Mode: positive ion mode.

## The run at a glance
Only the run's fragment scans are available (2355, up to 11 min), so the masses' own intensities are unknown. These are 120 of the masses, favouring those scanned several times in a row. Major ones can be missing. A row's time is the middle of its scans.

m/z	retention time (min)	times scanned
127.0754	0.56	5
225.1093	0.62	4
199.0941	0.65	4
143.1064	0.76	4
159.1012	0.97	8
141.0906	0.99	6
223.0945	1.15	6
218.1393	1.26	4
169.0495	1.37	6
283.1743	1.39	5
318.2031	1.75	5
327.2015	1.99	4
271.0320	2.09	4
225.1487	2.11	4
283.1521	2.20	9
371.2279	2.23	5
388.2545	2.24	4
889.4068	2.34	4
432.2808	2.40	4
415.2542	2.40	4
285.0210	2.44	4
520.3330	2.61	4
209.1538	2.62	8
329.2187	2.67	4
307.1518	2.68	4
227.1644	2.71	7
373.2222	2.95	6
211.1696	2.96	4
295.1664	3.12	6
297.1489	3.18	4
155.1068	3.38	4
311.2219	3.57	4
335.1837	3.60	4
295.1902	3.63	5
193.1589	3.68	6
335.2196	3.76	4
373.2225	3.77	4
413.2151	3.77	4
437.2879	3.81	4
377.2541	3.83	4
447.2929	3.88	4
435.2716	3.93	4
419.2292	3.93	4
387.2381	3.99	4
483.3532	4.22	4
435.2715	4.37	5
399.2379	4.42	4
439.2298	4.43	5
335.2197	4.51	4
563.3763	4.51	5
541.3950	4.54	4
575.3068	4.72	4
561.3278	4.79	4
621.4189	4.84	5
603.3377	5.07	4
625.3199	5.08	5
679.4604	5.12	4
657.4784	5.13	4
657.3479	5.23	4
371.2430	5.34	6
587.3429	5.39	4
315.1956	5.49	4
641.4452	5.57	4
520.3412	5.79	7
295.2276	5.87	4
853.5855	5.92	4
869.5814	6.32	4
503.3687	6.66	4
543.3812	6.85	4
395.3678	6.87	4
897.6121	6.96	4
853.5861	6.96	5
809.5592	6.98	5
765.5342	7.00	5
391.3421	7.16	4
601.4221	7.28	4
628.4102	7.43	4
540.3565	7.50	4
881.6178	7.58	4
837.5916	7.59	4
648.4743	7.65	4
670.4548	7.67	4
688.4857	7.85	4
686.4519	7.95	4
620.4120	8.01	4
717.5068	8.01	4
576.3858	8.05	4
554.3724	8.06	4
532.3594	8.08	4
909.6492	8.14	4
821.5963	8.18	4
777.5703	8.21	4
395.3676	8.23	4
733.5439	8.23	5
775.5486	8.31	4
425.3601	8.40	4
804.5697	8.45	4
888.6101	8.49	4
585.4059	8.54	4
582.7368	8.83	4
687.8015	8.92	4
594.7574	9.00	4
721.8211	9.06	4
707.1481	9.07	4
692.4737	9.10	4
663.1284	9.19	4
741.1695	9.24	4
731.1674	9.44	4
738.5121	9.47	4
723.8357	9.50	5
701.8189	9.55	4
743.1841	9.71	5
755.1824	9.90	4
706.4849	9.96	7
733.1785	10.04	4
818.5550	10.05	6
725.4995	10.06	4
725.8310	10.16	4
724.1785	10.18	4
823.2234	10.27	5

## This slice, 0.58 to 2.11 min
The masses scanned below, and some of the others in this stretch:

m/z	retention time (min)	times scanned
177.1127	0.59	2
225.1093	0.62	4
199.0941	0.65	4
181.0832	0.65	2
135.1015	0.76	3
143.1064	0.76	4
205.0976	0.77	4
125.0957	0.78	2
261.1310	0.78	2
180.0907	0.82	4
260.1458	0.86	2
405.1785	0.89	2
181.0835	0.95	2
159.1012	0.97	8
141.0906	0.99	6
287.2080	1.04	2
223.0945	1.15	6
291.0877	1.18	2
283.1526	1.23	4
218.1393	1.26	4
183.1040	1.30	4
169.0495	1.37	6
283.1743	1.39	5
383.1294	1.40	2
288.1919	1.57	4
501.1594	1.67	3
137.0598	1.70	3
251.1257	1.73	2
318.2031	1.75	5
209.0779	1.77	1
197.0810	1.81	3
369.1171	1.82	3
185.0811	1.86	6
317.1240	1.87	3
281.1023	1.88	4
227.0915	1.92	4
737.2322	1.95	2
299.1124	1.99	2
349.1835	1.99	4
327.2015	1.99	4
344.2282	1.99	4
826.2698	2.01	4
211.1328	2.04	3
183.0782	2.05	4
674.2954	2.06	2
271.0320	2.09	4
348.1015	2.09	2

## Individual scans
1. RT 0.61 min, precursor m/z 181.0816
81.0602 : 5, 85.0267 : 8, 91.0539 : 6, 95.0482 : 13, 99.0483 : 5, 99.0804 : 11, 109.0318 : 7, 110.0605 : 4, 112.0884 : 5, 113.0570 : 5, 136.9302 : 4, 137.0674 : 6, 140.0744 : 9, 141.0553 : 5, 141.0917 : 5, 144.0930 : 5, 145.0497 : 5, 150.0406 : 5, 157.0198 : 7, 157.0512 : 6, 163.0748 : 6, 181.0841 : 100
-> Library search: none. No confident formula. Losses from the precursor: CH5N to 150.0406. Low-mass fragments fit 99.0804 C6H11O+.

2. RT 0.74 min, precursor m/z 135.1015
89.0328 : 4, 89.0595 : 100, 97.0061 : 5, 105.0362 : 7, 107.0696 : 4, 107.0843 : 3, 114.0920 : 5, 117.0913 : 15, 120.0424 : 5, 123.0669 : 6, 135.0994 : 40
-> Likely formula C6H14O3 ([M+H]+, ion C6H15O3+). Confidence 0.97.
Structure candidates for C6H14O3 [M+H]+, most likely first:
  2-(2-Ethoxyethoxy)ethanol, CCOCCOCCO 29%
  something else 71%
Peak assignments:
  89.0595 C4H9O2+ loss of C2H6O
  107.0696 C4H11O3+ loss of C2H4
  117.0913 C6H13O2+ loss of H2O

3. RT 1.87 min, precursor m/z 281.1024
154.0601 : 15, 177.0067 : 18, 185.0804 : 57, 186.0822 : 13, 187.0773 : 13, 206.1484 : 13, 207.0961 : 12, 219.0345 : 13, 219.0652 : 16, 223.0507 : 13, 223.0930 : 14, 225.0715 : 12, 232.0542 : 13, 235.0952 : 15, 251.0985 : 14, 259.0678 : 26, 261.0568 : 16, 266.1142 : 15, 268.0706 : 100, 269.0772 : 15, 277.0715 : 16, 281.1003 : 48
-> Composition C14H17O6+; not identified further. A better scan would help confirm this. Some main peaks are unassigned, so the spectrum may be mixed.

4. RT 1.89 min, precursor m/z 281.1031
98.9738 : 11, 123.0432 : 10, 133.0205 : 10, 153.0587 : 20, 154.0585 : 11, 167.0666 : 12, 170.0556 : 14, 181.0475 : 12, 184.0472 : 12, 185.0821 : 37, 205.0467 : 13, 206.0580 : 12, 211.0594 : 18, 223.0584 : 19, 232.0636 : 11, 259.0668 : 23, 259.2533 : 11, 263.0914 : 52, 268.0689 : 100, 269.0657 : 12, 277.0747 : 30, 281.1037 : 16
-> Best ion formula, uncertain: C14H17O6+. A better scan would help confirm this. Some main peaks are unassigned, so the spectrum may be mixed.

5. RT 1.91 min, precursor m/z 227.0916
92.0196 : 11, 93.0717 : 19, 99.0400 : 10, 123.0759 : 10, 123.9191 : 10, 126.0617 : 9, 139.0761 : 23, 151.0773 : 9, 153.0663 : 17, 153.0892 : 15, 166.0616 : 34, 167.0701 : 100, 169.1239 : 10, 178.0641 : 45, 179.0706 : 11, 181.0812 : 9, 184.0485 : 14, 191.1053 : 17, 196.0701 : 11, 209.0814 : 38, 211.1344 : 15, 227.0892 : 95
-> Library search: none. No confident formula. Losses from the precursor: H2O to 209.0814, C2H4O2 to 167.0701.

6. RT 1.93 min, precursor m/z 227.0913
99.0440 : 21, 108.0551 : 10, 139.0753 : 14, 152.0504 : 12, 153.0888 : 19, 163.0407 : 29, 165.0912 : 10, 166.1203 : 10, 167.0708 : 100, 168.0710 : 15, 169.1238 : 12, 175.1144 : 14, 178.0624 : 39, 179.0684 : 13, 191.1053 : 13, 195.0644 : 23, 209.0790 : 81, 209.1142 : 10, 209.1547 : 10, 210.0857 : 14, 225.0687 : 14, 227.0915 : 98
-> Composition C11H15O5+; not identified further.

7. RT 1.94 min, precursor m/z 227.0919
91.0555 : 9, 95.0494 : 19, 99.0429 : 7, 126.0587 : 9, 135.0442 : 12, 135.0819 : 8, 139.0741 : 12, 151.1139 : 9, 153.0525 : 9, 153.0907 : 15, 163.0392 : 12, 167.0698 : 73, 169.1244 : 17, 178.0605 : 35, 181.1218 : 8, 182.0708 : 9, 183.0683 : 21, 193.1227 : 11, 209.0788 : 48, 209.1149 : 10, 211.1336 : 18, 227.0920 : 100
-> Best ion formula, uncertain: C11H15O5+.

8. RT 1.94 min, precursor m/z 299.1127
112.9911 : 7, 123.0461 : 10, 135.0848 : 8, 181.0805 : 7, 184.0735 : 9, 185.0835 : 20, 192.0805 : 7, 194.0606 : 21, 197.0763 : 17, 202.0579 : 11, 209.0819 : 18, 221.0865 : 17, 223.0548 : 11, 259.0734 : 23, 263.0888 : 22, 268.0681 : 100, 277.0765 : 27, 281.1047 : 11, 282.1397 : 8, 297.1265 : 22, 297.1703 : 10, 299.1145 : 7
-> Best ion formula, uncertain: C14H19O7+. This ion alone may not settle the call. Some main peaks are unassigned, so the spectrum may be mixed.

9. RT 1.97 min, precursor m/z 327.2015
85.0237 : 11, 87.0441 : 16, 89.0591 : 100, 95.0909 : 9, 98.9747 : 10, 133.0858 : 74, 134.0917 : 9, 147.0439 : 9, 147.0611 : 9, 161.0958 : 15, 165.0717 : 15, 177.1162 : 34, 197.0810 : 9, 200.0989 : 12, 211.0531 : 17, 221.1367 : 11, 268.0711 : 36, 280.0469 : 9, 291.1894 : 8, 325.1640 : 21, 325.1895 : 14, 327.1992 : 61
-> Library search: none. No confident formula. Low-mass fragments fit 133.0858 C6H13O3+, 89.0591 C4H9O2+, 87.0441 C4H7O2+. Often a marker: 133.0858 (polyethylene glycol unit), 89.0591 (polyethylene glycol unit); isomers are possible.

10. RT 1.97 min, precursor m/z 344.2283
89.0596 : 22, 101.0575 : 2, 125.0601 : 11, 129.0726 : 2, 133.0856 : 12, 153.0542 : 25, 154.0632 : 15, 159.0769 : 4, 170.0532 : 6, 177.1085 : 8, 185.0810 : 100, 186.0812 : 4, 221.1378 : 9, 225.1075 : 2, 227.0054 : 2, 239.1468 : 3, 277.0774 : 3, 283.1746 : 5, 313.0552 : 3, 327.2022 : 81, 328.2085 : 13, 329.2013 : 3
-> [M+NH4]+ of C14H30O8, probably heptaethylene glycol, OCCOCCOCCOCCOCCOCCOCCO. Confidence 0.88. Class: Organooxygen compounds.
Structure candidates for C14H30O8 [M+NH4]+, most likely first:
  heptaethylene glycol, OCCOCCOCCOCCOCCOCCOCCO 88%
  something else 12%
Peak assignments:
  89.0596 C4H9O2+ (*CCOCCO)
  125.0601 C7H9O2+
  133.0856 C6H13O3+ (*CCOCCOCCO)
  153.0542 C8H9O3+
  154.0632 C8H10O3+•
  185.0810 C9H13O4+
  283.1746 C12H27O7+ (*OCCOCCOCCOCCOCCOCCO)
  327.2022 C14H31O8+ loss of NH3

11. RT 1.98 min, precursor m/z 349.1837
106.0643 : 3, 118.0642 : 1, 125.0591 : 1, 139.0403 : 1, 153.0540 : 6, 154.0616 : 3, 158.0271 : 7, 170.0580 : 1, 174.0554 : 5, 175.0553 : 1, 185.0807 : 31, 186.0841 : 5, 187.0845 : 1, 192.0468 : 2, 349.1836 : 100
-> Comes out with scan 10, and together they fit one molecule, C14H30O8, as [M+NH4]+ there and [M+Na]+ here. Tentatively heptaethylene glycol, OCCOCCOCCOCCOCCOCCOCCO (C14H30O8, [M+Na]+). This ion alone may not settle the call. Confidence 0.58.
Peak assignments:
  125.0591 C7H9O2+
  153.0540 C8H9O3+
  185.0807 C9H13O4+
  349.1836 precursor

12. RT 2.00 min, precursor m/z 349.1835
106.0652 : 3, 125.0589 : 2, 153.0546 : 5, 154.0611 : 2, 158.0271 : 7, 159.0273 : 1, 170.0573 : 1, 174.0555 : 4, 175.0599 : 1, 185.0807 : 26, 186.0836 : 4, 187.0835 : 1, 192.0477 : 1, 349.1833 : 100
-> Comes out with scan 10, and the two masses fit one molecule, C14H30O8, as [M+NH4]+ there and [M+Na]+ here. Tentatively heptaethylene glycol, OCCOCCOCCOCCOCCOCCOCCO (C14H30O8, [M+Na]+). This ion alone may not settle the call. Confidence 0.60.
Peak assignments:
  125.0589 C7H9O2+
  153.0546 C8H9O3+
  185.0807 C9H13O4+
  349.1833 precursor

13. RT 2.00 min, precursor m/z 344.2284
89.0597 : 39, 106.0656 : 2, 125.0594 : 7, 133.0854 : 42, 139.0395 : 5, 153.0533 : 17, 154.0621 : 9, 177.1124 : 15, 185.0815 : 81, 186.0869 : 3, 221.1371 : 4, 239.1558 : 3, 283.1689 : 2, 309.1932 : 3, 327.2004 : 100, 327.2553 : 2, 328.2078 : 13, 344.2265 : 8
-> [M+NH4]+ of C14H30O8, probably heptaethylene glycol, OCCOCCOCCOCCOCCOCCOCCO. Confidence 0.89. Class: Organooxygen compounds.
Structure candidates for C14H30O8 [M+NH4]+, most likely first:
  heptaethylene glycol, OCCOCCOCCOCCOCCOCCOCCO 89%
  something else 11%
Peak assignments:
  89.0597 C4H9O2+ (*CCOCCO)
  125.0594 C7H9O2+
  133.0854 C6H13O3+ (*CCOCCOCCO)
  139.0395 C7H7O3+
  177.1124 C8H17O4+ (*CCOCCOCCOCCO)
  185.0815 C9H13O4+
  327.2004 C14H31O8+ loss of NH3
  344.2265 precursor

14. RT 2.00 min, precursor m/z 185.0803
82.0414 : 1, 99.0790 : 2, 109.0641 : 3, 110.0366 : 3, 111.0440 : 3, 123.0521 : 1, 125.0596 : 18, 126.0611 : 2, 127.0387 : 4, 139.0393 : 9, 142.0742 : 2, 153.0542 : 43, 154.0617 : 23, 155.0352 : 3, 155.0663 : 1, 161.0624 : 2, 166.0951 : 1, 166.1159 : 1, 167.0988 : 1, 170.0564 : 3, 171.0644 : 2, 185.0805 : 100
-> C9H12O4, [M+H]+: 3,4,5-Trimethoxyphenol or an isomer (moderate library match). COc1cc(O)cc(OC)c1OC.
Peak assignments:
  111.0440 C6H7O2+ loss of C3H6O2
  125.0596 C7H9O2+ loss of C2H4O2
  127.0387 C6H7O3+ loss of C3H6O
  139.0393 C7H7O3+ loss of C2H6O
  153.0542 C8H9O3+ loss of CH4O
  154.0617 C8H10O3+•
  185.0805 precursor

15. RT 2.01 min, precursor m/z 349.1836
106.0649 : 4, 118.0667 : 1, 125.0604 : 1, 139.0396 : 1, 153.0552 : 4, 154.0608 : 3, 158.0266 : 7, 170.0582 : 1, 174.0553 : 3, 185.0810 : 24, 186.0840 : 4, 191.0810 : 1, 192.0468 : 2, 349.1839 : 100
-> Appears at about the same time as scan 10, and together they fit one molecule, C14H30O8, as [M+NH4]+ there and [M+Na]+ here. Tentatively heptaethylene glycol, OCCOCCOCCOCCOCCOCCOCCO (C14H30O8, [M+Na]+). Confidence 0.60. Class: Organooxygen compounds. This ion alone may not settle the call.
Peak assignments:
  125.0604 C7H9O2+
  153.0552 C8H9O3+
  185.0810 C9H13O4+
  349.1839 precursor

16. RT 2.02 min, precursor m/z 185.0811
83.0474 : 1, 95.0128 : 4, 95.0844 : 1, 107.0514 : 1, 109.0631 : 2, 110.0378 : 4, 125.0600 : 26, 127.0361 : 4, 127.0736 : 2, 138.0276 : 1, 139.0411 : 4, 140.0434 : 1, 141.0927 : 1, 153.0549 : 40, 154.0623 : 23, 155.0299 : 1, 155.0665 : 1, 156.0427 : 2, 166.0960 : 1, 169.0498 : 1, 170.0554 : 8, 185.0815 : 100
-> Likely formula C9H12O4 ([M+H]+, ion C9H13O4+). A better scan would help confirm this. Confidence 0.91.
Peak assignments:
  95.0128 C5H3O2+ loss of C4H10O2
  125.0600 C7H9O2+ loss of C2H4O2
  153.0549 C8H9O3+ loss of CH4O
  154.0623 C8H10O3+•
  185.0815 precursor

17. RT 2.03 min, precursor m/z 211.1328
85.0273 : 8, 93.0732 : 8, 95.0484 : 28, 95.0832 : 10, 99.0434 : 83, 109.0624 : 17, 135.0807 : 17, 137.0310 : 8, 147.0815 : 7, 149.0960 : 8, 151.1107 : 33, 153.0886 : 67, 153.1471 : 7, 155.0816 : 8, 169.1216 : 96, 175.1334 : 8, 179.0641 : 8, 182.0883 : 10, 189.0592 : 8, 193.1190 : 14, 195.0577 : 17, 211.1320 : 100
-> Likely formula C12H18O3 ([M+H]+, ion C12H19O3+). A better scan would help confirm this. Confidence 0.90.
Peak assignments:
  95.0484 C6H7O+
  99.0434 C5H7O2+
  135.0807 C9H11O+ loss of C3H8O2
  149.0960 C10H13O+ loss of C2H6O2
  169.1216 C10H17O2+ loss of C2H2O
  211.1320 precursor

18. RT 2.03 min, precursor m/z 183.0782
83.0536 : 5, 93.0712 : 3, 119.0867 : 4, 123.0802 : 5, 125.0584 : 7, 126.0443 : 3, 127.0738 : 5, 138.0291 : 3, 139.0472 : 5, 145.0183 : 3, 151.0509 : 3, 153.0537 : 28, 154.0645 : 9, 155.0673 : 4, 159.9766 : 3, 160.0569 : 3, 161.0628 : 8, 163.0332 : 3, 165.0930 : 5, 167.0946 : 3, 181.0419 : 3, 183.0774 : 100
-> Best ion formula, uncertain: C6H16O4P+. A better scan would help confirm this.

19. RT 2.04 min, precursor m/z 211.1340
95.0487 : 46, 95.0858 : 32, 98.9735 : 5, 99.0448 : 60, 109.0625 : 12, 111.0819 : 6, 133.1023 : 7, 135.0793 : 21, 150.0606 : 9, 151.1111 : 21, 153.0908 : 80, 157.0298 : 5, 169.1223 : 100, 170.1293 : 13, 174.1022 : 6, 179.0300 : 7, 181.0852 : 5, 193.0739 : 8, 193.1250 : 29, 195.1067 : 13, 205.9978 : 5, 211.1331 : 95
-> Likely formula C12H18O3 ([M+H]+, ion C12H19O3+). Confidence 0.91.
Peak assignments:
  95.0487 C6H7O+
  95.0858 C7H11+
  99.0448 C5H7O2+
  151.1111 C10H15O+ loss of C2H4O2
  153.0908 C9H13O2+ loss of C3H6O
  169.1223 C10H17O2+ loss of C2H2O
  181.0852 C10H13O3+ loss of C2H6
  211.1331 precursor

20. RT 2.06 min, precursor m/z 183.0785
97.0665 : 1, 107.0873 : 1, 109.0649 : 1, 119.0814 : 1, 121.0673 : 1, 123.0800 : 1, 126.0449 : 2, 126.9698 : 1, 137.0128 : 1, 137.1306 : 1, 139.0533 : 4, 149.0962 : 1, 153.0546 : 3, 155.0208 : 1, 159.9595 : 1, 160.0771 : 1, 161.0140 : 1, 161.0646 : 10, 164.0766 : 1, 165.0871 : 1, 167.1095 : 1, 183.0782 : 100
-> Best ion formula, uncertain: C6H16O4P+. A better scan would help confirm this.

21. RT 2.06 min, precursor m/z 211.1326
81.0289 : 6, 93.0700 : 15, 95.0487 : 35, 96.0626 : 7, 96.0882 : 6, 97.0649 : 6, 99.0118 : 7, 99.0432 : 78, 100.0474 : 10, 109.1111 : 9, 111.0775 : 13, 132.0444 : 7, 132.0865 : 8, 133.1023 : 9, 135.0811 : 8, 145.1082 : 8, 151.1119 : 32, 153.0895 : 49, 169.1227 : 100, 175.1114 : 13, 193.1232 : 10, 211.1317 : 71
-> Composition C12H19O3+; not identified further. A better scan would help confirm this. Confidence 0.98.
Peak assignments:
  93.0700 C7H9+
  95.0487 C6H7O+
  97.0649 C6H9O+
  99.0432 C5H7O2+
  135.0811 C9H11O+ loss of C3H8O2
  151.1119 C10H15O+ loss of C2H4O2
  169.1227 C10H17O2+ loss of C2H2O
  175.1114 C12H15O+ loss of 2 H2O
  193.1232 C12H17O2+ loss of H2O
  211.1317 precursor

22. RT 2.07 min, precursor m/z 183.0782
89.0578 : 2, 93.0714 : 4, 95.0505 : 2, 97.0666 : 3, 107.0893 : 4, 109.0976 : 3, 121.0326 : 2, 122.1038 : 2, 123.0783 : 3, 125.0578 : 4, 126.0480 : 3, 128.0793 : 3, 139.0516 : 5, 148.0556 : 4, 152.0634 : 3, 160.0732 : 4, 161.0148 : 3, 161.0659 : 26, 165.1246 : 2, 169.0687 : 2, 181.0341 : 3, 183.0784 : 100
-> Best ion formula, uncertain: C6H16O4P+. A better scan would help confirm this.

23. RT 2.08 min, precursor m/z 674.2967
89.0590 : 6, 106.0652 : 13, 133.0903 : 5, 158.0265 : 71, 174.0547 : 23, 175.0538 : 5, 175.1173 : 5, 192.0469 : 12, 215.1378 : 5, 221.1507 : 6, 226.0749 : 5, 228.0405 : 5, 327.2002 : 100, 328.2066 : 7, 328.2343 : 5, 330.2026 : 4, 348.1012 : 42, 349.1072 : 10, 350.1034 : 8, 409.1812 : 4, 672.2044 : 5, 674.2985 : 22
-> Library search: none. No confident formula. Low-mass fragments fit 106.0652 C7H8N+, 89.0590 C4H9O2+.

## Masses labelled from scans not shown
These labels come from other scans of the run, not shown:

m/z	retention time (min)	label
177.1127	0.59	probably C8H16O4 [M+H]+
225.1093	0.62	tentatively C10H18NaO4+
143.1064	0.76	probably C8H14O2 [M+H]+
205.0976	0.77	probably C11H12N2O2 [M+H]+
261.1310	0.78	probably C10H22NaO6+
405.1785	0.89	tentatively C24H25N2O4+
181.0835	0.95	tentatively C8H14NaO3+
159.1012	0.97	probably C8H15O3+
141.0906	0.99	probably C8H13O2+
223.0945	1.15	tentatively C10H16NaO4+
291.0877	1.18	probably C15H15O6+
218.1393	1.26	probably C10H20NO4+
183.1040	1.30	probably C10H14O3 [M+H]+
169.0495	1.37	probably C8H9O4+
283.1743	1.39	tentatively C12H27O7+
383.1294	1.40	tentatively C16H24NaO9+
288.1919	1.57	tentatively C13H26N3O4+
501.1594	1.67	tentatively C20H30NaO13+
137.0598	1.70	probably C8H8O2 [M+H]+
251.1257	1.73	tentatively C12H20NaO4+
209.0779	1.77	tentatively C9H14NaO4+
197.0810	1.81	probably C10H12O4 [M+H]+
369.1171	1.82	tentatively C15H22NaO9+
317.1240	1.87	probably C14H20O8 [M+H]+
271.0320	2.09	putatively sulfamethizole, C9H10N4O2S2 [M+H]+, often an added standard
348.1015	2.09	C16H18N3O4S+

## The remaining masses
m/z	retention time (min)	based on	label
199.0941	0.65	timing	probably [M+Na]+ of the molecule that gives 177.1127 (C8H16O4)
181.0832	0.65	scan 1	unlabelled
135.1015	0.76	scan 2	probably C6H14O3 [M+H]+
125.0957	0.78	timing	probably [M+H-H2O]+ of the molecule that gives 143.1064 (C8H14O2)
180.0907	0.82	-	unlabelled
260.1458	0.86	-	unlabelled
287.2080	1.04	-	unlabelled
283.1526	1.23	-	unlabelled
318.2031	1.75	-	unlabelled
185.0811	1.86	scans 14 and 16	tentatively 3,4,5-Trimethoxyphenol or an isomer, C9H12O4 [M+H]+
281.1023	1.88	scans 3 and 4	probably C14H17O6+ (the spectrum may be mixed)
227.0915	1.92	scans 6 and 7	probably C11H15O5+
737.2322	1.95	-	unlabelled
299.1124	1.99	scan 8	tentatively C14H19O7+ (the spectrum may be mixed)
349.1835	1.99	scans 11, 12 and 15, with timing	probably [M+Na]+ of the molecule that gives 344.2282 (likely heptaethylene glycol), usually a lab contaminant
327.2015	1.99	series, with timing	probably [M+H]+ of the molecule that gives 344.2282 (likely heptaethylene glycol), usually a lab contaminant
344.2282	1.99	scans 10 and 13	likely heptaethylene glycol, C14H30O8 [M+NH4]+, usually a lab contaminant
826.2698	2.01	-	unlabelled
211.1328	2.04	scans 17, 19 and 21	probably C12H18O3 [M+H]+
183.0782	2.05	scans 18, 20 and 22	tentatively C6H16O4P+
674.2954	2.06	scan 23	unlabelled

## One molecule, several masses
- At 0.59 min, 2 masses probably come from one molecule, C8H16O4: 177.1127 [M+H]+ and 199.0941 [M+Na]+.
- At 0.76 min, 2 masses probably come from one molecule, C8H14O2: 143.1064 [M+H]+ and 125.0957 [M+H-H2O]+.
- At 1.99 min, 3 masses probably come from one molecule, likely heptaethylene glycol (C14H30O8), usually a lab contaminant: 344.2282 [M+NH4]+, 327.2015 [M+H]+ and 349.1835 [M+Na]+.